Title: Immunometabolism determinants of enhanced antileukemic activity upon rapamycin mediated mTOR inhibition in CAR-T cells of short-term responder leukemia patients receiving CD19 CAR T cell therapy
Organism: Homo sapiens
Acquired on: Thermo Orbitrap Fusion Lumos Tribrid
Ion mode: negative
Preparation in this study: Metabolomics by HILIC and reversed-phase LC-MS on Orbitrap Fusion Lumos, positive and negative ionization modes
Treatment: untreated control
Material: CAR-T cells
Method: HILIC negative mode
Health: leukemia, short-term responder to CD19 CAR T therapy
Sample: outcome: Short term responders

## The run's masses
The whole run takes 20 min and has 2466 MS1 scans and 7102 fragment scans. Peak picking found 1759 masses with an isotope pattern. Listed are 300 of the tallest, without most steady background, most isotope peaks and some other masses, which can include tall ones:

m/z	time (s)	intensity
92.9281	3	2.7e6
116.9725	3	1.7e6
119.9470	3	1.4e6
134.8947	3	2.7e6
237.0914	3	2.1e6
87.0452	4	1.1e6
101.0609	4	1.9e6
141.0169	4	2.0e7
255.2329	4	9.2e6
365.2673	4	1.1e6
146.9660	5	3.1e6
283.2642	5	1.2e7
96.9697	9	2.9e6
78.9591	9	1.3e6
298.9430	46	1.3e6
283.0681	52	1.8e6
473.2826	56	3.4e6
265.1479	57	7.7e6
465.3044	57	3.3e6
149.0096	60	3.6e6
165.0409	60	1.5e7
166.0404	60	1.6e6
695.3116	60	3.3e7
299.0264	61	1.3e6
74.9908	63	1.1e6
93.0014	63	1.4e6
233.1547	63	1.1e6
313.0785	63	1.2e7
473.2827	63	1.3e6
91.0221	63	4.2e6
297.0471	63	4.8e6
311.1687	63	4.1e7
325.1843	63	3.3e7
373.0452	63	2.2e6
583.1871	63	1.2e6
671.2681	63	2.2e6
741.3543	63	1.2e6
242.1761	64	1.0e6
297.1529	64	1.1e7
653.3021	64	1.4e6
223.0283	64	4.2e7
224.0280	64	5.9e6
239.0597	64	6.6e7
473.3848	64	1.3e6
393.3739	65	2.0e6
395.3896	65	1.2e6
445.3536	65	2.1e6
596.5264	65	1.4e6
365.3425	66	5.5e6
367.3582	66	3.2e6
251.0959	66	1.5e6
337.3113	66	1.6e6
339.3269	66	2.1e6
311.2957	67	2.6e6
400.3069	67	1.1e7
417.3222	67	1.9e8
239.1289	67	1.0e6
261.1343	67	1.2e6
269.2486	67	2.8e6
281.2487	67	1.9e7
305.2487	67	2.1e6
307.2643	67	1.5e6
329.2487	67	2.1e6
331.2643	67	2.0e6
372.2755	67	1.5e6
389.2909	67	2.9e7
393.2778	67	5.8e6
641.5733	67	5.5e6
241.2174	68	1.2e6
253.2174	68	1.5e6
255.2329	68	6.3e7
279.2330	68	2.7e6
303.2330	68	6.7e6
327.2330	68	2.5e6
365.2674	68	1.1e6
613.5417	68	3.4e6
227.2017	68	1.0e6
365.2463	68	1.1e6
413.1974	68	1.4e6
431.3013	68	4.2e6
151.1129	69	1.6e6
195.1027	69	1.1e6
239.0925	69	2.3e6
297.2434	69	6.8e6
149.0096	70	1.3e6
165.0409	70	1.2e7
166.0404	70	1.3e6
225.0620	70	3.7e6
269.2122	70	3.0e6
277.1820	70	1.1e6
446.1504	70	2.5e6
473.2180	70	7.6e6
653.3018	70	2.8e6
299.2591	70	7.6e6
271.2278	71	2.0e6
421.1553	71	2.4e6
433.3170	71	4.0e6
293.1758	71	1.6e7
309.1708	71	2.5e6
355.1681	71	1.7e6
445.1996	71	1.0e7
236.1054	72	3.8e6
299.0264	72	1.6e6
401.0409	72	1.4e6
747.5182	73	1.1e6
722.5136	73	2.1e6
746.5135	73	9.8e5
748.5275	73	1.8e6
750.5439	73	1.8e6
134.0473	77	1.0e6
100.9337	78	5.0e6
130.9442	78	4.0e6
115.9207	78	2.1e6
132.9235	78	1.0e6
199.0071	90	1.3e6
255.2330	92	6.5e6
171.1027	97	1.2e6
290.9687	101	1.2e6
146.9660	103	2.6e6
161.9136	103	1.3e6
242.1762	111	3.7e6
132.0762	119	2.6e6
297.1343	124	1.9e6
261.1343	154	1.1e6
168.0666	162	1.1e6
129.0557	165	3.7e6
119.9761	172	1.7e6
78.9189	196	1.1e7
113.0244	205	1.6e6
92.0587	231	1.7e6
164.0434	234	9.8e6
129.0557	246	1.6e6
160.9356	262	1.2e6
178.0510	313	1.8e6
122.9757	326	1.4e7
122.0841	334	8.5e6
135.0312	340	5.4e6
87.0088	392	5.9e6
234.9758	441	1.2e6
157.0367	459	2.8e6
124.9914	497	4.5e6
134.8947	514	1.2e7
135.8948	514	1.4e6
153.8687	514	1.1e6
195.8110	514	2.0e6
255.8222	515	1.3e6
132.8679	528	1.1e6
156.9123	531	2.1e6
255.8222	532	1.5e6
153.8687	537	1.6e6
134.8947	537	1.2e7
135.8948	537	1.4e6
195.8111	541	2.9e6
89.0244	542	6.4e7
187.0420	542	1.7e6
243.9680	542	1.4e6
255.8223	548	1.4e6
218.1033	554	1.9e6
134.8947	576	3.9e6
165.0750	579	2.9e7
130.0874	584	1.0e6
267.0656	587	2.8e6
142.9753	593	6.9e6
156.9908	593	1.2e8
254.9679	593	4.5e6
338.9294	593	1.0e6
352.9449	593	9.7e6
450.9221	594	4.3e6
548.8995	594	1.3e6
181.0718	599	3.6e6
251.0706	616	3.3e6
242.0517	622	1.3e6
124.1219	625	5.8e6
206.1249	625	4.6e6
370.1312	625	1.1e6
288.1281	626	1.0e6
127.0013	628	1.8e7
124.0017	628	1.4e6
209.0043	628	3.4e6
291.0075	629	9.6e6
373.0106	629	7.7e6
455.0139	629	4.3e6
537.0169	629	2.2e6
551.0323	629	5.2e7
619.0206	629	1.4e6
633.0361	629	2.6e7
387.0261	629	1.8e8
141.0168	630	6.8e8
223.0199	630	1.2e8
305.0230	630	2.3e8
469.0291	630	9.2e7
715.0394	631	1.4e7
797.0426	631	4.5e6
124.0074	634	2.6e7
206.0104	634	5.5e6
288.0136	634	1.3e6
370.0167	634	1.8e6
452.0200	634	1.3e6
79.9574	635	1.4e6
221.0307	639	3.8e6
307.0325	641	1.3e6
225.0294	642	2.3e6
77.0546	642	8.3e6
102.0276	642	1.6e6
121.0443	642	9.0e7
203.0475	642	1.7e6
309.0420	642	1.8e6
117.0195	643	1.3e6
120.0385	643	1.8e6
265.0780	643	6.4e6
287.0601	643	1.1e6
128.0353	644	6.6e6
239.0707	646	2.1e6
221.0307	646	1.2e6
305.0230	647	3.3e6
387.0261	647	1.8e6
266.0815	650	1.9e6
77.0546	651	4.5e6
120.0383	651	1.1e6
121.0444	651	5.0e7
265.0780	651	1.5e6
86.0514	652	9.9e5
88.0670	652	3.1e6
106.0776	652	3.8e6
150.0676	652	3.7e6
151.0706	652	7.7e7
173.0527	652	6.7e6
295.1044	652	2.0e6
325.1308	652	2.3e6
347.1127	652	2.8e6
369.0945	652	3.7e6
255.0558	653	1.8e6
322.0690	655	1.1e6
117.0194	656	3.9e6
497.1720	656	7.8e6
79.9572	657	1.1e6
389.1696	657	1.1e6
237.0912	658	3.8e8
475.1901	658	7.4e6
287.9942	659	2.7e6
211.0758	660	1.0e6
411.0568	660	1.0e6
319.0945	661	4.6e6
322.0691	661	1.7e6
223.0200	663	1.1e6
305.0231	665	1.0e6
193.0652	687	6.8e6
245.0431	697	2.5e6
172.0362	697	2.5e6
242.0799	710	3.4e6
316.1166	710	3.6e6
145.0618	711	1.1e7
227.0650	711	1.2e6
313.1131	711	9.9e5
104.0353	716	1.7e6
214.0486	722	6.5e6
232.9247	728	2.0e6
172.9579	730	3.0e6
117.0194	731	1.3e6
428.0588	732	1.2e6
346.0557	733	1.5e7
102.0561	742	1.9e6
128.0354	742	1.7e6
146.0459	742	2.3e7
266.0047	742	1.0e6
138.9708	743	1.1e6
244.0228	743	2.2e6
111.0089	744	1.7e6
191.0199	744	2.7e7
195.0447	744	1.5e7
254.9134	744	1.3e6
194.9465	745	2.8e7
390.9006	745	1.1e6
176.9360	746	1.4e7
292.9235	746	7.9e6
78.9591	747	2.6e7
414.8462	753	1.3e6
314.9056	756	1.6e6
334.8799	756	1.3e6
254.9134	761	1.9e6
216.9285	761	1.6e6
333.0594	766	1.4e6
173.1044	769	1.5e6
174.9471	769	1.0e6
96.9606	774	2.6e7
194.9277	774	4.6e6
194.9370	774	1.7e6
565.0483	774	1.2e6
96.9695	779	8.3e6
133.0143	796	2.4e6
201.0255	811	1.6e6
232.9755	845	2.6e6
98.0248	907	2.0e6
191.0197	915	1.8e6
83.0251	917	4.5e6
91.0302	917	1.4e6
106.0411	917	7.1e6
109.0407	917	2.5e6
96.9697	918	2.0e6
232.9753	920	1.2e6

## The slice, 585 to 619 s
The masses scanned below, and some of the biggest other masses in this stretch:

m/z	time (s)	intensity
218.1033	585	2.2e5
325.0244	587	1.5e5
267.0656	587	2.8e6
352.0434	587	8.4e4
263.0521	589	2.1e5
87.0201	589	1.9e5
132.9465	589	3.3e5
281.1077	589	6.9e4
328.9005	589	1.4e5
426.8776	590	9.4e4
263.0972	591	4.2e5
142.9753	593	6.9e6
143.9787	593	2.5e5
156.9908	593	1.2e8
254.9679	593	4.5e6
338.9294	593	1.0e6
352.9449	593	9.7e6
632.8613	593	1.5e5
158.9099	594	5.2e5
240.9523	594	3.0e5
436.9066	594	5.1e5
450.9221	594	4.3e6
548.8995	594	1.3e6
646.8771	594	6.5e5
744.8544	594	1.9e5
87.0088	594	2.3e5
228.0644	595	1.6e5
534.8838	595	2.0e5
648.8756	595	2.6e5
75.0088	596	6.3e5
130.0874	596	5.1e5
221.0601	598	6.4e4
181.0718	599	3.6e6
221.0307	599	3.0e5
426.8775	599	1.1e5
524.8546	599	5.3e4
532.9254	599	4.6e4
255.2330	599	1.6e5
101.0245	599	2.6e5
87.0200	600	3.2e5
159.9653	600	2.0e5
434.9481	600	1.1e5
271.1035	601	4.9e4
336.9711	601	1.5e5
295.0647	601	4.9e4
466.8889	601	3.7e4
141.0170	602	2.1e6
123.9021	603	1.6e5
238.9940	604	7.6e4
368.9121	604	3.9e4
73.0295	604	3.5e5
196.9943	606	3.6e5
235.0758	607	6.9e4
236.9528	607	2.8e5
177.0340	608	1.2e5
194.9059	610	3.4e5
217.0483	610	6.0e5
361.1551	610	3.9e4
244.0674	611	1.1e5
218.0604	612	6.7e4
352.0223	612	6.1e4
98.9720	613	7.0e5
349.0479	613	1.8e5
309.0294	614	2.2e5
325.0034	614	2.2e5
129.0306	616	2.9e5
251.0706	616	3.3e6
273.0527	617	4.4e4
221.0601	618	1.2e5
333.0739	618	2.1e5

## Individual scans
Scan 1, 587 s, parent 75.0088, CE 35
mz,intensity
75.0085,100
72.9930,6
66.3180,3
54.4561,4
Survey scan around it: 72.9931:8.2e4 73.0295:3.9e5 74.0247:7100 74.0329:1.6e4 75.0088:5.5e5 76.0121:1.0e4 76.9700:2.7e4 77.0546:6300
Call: Ion formula C2H3O3-; adduct and structure open. This scan alone may not settle the call.

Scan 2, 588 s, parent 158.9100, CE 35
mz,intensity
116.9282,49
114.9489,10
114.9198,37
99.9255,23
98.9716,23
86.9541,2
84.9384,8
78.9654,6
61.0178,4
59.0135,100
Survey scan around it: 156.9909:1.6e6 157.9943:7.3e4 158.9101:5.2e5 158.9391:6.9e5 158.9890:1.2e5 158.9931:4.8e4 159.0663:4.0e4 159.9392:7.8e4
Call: Likely inorganic or metal-containing ion. Confidence 0.80. The spectrum may be mixed.

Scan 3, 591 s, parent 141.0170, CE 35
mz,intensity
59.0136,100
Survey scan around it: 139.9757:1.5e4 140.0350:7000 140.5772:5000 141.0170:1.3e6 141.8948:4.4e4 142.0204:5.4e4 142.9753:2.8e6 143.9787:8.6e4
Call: Probably not a sample metabolite as such: salt cluster ion, C4H6O4Na-. Confidence 0.97.

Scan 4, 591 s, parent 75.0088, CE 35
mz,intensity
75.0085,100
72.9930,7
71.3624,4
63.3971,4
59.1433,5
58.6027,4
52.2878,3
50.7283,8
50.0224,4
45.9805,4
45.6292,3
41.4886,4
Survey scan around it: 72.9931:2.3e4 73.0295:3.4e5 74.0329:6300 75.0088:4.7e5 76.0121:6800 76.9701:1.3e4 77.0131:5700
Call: Likely formula C2H4O3 ([M-H]-, ion C2H3O3-).

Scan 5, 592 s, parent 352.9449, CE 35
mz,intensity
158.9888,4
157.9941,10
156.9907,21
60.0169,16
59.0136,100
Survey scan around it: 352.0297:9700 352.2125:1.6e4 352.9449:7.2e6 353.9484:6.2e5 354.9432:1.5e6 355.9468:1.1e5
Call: Probably not a sample metabolite as such: salt cluster ion, C6H12O10PK2-. Confidence 0.94.

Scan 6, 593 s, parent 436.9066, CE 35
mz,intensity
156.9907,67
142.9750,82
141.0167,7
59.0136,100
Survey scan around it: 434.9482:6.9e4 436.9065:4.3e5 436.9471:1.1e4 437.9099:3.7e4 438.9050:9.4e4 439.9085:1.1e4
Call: Probably not a sample metabolite as such: salt cluster ion, C5H7O14PNa5-. Confidence 0.85.

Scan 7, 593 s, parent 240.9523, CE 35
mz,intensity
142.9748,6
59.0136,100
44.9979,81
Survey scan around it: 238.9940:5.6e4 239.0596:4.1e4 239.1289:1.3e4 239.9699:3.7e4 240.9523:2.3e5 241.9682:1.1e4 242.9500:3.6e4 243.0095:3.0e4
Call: Probably not a sample metabolite as such: salt cluster ion, C5H7O6K2-. Confidence 0.97.

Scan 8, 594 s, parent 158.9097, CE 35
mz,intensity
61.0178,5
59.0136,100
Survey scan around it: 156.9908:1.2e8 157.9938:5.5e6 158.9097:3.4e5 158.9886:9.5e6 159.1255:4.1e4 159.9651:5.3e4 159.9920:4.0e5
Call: Likely inorganic or metal-containing ion. This scan alone may not settle the call. Confidence 0.74. The spectrum may be mixed.

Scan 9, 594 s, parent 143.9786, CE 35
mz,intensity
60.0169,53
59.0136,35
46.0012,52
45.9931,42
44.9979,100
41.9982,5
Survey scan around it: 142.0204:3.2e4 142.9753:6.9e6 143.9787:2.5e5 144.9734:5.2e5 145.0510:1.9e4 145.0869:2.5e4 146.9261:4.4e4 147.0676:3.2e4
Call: Mass differences fit H3PO4 to 46.0012. No formula scored well. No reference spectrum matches.

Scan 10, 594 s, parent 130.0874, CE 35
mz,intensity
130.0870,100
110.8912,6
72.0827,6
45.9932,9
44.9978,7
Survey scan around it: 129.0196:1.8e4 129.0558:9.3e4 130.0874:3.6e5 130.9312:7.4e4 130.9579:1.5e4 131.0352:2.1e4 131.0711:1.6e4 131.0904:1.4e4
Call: Likely formula C6H13NO2 ([M-H]-, ion C6H12NO2-). Confidence 0.83.
Possible structures for C6H13NO2 [M-H]- (probability):
Leucine, CC(C)CC(N)C(=O)O: 0.37
Isoleucine, CCC(C)C(N)C(=O)O: 0.08
2-hydroxy-N-(2-methylpropyl)acetamide, CC(C)CNC(=O)CO: 0.04
not listed: 0.51
Peak assignments:
m/z 44.9978 CHO2- (loss of C5H11N)
m/z 130.0870 C6H12NO2- (precursor)

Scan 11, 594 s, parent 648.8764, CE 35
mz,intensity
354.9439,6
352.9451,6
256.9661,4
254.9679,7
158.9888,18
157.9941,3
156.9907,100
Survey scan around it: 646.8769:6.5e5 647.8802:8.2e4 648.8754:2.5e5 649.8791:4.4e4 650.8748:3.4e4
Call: Probably not a sample metabolite as such: salt cluster ion, C11H13O18Na6K2-. Confidence 0.74.

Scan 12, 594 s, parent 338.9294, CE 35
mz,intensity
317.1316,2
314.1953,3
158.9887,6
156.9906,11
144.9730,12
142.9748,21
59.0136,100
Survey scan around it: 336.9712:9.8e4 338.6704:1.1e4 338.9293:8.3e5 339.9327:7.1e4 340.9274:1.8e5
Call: Probably not a sample metabolite as such: salt cluster ion, C5H10O10PK2-. Confidence 0.94.

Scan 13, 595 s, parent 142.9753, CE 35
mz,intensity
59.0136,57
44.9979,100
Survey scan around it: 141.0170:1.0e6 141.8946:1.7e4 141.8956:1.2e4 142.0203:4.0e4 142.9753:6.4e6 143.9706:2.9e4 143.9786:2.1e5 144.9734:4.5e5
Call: Probably not a sample metabolite as such: salt cluster ion, C3H4O4K-. Confidence 0.97.

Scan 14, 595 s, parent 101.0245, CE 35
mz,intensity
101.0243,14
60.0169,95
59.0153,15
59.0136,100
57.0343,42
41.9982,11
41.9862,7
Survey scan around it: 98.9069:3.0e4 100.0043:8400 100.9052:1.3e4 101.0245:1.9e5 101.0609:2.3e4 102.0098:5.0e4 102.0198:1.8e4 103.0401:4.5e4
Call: Ion formula C4H5O3-; adduct and structure open. This scan alone may not settle the call. Confidence 0.98.
Peak assignments:
m/z 57.0343 C3H5O- (loss of CO2)
m/z 59.0136 C2H3O2- (loss of C2H2O)
m/z 101.0243 C4H5O3- (precursor)

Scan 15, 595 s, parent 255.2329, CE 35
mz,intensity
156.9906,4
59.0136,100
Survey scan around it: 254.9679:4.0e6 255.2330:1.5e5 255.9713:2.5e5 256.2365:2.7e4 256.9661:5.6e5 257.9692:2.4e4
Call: Likely formula C16H32O2 ([M-H]-, ion C16H31O2-). Confidence 0.94. Likely class: Fatty Acyls. The spectrum may be mixed.
Peak assignments:
m/z 59.0136 C2H3O2- (loss of C14H28)

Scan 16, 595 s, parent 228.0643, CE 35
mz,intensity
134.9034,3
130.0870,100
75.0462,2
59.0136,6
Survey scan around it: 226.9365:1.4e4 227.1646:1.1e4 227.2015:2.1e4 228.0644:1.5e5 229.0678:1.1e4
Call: Ion formula probably C6H15NO6P-. Confidence 0.52.
Peak assignments:
m/z 59.0136 C2H3O2- (loss of C4H12NO4P)
m/z 130.0870 C6H12NO2- (loss of H3PO4)

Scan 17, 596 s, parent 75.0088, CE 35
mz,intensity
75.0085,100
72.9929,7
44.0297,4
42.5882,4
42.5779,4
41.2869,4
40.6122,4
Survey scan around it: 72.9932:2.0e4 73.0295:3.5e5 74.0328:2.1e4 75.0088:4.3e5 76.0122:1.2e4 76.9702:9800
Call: Ion formula C2H3O3-; adduct and structure open. This scan alone may not settle the call.

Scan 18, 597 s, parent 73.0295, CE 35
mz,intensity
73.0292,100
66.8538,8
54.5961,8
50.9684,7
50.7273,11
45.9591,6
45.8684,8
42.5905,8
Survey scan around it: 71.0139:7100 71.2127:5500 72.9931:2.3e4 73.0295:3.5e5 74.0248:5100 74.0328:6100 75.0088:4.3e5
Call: Ion formula C3H5O2-; adduct and structure open. This scan alone may not settle the call.

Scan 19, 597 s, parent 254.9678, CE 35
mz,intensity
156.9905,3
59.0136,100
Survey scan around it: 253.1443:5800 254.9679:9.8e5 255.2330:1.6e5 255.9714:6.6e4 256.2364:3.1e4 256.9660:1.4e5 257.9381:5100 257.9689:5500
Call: Probably not a sample metabolite as such: salt cluster ion, C6H9O6K2-. Confidence 0.97.

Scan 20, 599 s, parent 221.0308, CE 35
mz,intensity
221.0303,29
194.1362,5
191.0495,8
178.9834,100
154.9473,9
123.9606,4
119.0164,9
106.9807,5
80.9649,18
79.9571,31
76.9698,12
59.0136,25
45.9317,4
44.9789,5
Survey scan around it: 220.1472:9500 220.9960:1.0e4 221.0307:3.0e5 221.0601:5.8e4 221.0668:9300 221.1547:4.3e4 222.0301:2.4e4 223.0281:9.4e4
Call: Likely inorganic or metal-containing ion. Confidence 0.80.

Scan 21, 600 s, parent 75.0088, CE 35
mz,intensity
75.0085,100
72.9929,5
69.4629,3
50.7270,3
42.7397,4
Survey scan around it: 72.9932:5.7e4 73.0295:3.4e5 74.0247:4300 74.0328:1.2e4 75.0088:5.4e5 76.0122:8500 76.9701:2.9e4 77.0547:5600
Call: Ion formula C2H3O3-; adduct and structure open. This scan alone may not settle the call.

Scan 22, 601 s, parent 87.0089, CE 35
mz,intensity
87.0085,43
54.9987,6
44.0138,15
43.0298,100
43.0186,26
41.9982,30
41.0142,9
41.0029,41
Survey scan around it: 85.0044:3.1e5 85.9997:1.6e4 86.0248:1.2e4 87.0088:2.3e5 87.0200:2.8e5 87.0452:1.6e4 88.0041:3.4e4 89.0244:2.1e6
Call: Ion formula C3H3O3-; adduct and structure open. The spectrum may be mixed.

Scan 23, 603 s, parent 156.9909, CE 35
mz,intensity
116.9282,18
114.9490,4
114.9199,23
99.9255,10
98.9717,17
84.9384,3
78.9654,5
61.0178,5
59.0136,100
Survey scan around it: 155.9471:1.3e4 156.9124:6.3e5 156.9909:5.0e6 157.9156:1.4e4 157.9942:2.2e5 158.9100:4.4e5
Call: Mass differences fit H3PO4 to 59.0136. By mass alone: 59.0136 C2H3O2-. No formula scored well. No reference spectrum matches.

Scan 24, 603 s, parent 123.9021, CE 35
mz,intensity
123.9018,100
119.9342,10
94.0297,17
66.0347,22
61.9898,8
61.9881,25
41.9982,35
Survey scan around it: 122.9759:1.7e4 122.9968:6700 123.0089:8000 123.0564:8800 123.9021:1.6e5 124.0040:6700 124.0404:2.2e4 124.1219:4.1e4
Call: No formula scored well. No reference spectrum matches.

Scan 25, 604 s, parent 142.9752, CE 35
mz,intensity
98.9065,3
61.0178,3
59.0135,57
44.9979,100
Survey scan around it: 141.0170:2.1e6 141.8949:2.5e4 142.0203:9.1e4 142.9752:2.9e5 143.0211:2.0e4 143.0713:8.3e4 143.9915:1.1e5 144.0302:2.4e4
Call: Probably not a sample metabolite as such: salt cluster ion, C3H4O4K-. Confidence 0.97.

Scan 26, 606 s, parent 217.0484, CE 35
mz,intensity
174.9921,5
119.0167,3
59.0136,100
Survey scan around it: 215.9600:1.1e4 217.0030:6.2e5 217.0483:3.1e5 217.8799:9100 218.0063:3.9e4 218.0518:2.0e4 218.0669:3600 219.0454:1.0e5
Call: [M+Cl]- of C6H14O6; probably Mannitol, OCC(O)C(O)C(O)C(O)CO or a near isomer. This scan alone may not settle the call. Confidence 0.73. The spectrum may be mixed.
Peak assignments:
m/z 59.0136 C2H3O2-

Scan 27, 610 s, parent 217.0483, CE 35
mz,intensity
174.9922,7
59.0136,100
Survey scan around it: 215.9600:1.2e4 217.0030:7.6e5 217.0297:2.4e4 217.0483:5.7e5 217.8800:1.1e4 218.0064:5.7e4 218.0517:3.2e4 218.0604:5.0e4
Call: [M+Cl]- of C6H14O6; probably Mannitol, OCC(O)C(O)C(O)C(O)CO or a near isomer. Confidence 0.77. Likely class: Organooxygen compounds. The spectrum may be mixed.
Peak assignments:
m/z 59.0136 C2H3O2-

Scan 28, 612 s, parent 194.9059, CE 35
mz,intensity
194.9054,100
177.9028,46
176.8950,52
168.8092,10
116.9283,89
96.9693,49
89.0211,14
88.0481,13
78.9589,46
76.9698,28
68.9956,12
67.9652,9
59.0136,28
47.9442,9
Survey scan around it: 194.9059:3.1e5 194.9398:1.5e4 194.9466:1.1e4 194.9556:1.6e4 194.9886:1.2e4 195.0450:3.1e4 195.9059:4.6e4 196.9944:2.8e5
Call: Likely inorganic or metal-containing ion. Confidence 0.80.

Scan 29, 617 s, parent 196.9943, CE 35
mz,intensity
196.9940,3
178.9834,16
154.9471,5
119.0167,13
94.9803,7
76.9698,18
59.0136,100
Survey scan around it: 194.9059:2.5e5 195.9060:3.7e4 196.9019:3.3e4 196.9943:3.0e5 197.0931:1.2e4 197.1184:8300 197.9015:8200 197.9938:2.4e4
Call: Mass differences fit H2O to 178.9834. Formula candidates: C5H9O4S2-, score 0.63. Top candidate: [M-H]- of C5H10O4S2. Assuming C5H9O4S2-: assigned product ions: 178.9834 C5H7O3S2-, 154.9471 C2H3O4S2-, 119.0167 C4H7O2S-, 94.9803 CH3O3S-, 76.9698 CHO2S-, 59.0136 C2H3O2-. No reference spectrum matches.

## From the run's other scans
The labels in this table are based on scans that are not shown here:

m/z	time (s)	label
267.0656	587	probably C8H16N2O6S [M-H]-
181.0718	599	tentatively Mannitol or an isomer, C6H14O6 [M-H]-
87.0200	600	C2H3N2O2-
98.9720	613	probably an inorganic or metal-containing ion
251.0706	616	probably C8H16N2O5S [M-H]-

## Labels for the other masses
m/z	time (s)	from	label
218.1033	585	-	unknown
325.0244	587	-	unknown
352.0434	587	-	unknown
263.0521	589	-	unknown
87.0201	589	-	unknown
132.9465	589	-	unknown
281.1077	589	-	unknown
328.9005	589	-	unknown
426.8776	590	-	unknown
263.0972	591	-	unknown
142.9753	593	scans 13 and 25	probably a salt cluster ion
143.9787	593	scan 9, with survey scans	probably an isotope peak of 142.9753
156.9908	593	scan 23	unknown
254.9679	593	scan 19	probably a salt cluster ion
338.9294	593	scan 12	probably a salt cluster ion
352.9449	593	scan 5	probably a salt cluster ion
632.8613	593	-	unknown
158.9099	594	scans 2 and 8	probably an inorganic or metal-containing ion
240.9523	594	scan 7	probably a salt cluster ion
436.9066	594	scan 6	probably a salt cluster ion
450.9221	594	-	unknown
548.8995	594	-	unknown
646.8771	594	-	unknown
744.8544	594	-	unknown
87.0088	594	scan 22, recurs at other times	probably C3H3O3- (the spectrum may be mixed) (perhaps background, or a peak's tail)
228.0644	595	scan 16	tentatively C6H15NO6P-
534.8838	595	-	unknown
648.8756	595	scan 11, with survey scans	probably an isotope peak of 646.8771
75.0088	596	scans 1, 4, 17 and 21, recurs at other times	probably C2H4O3 [M-H]- (perhaps background, or a peak's tail)
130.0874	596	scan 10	probably C6H13NO2 [M-H]-
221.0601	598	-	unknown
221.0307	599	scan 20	probably an inorganic or metal-containing ion
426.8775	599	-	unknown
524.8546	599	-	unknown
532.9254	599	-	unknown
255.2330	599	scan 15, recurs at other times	probably C16H32O2 [M-H]- (the spectrum may be mixed) (perhaps background, or a peak's tail)
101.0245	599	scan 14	probably C4H5O3-
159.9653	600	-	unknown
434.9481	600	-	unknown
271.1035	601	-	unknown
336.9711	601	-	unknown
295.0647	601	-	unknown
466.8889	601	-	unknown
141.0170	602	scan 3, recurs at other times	probably a salt cluster ion (perhaps background, or a peak's tail)
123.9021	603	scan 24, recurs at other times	unknown (perhaps background, or a peak's tail)
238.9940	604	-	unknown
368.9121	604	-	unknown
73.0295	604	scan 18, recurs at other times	probably C3H5O2- (perhaps background, or a peak's tail)
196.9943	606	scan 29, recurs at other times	unknown (perhaps background, or a peak's tail)
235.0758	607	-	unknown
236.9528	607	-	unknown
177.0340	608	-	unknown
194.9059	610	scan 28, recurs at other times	probably an inorganic or metal-containing ion (perhaps background, or a peak's tail)
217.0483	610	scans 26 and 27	likely Mannitol or an isomer, C6H14O6 [M+Cl]- (the spectrum may be mixed)
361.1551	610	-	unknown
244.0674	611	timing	probably [M+NO3]- of the molecule that gives 217.0483 (likely Mannitol or an isomer)
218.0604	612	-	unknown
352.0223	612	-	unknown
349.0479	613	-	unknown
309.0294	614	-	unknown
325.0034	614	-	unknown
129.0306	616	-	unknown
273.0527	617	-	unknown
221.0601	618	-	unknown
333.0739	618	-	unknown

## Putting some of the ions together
- At 610 s, 2 masses probably come from one molecule, likely Mannitol or an isomer (C6H14O6): 217.0483 [M+Cl]- and 244.0674 [M+NO3]-.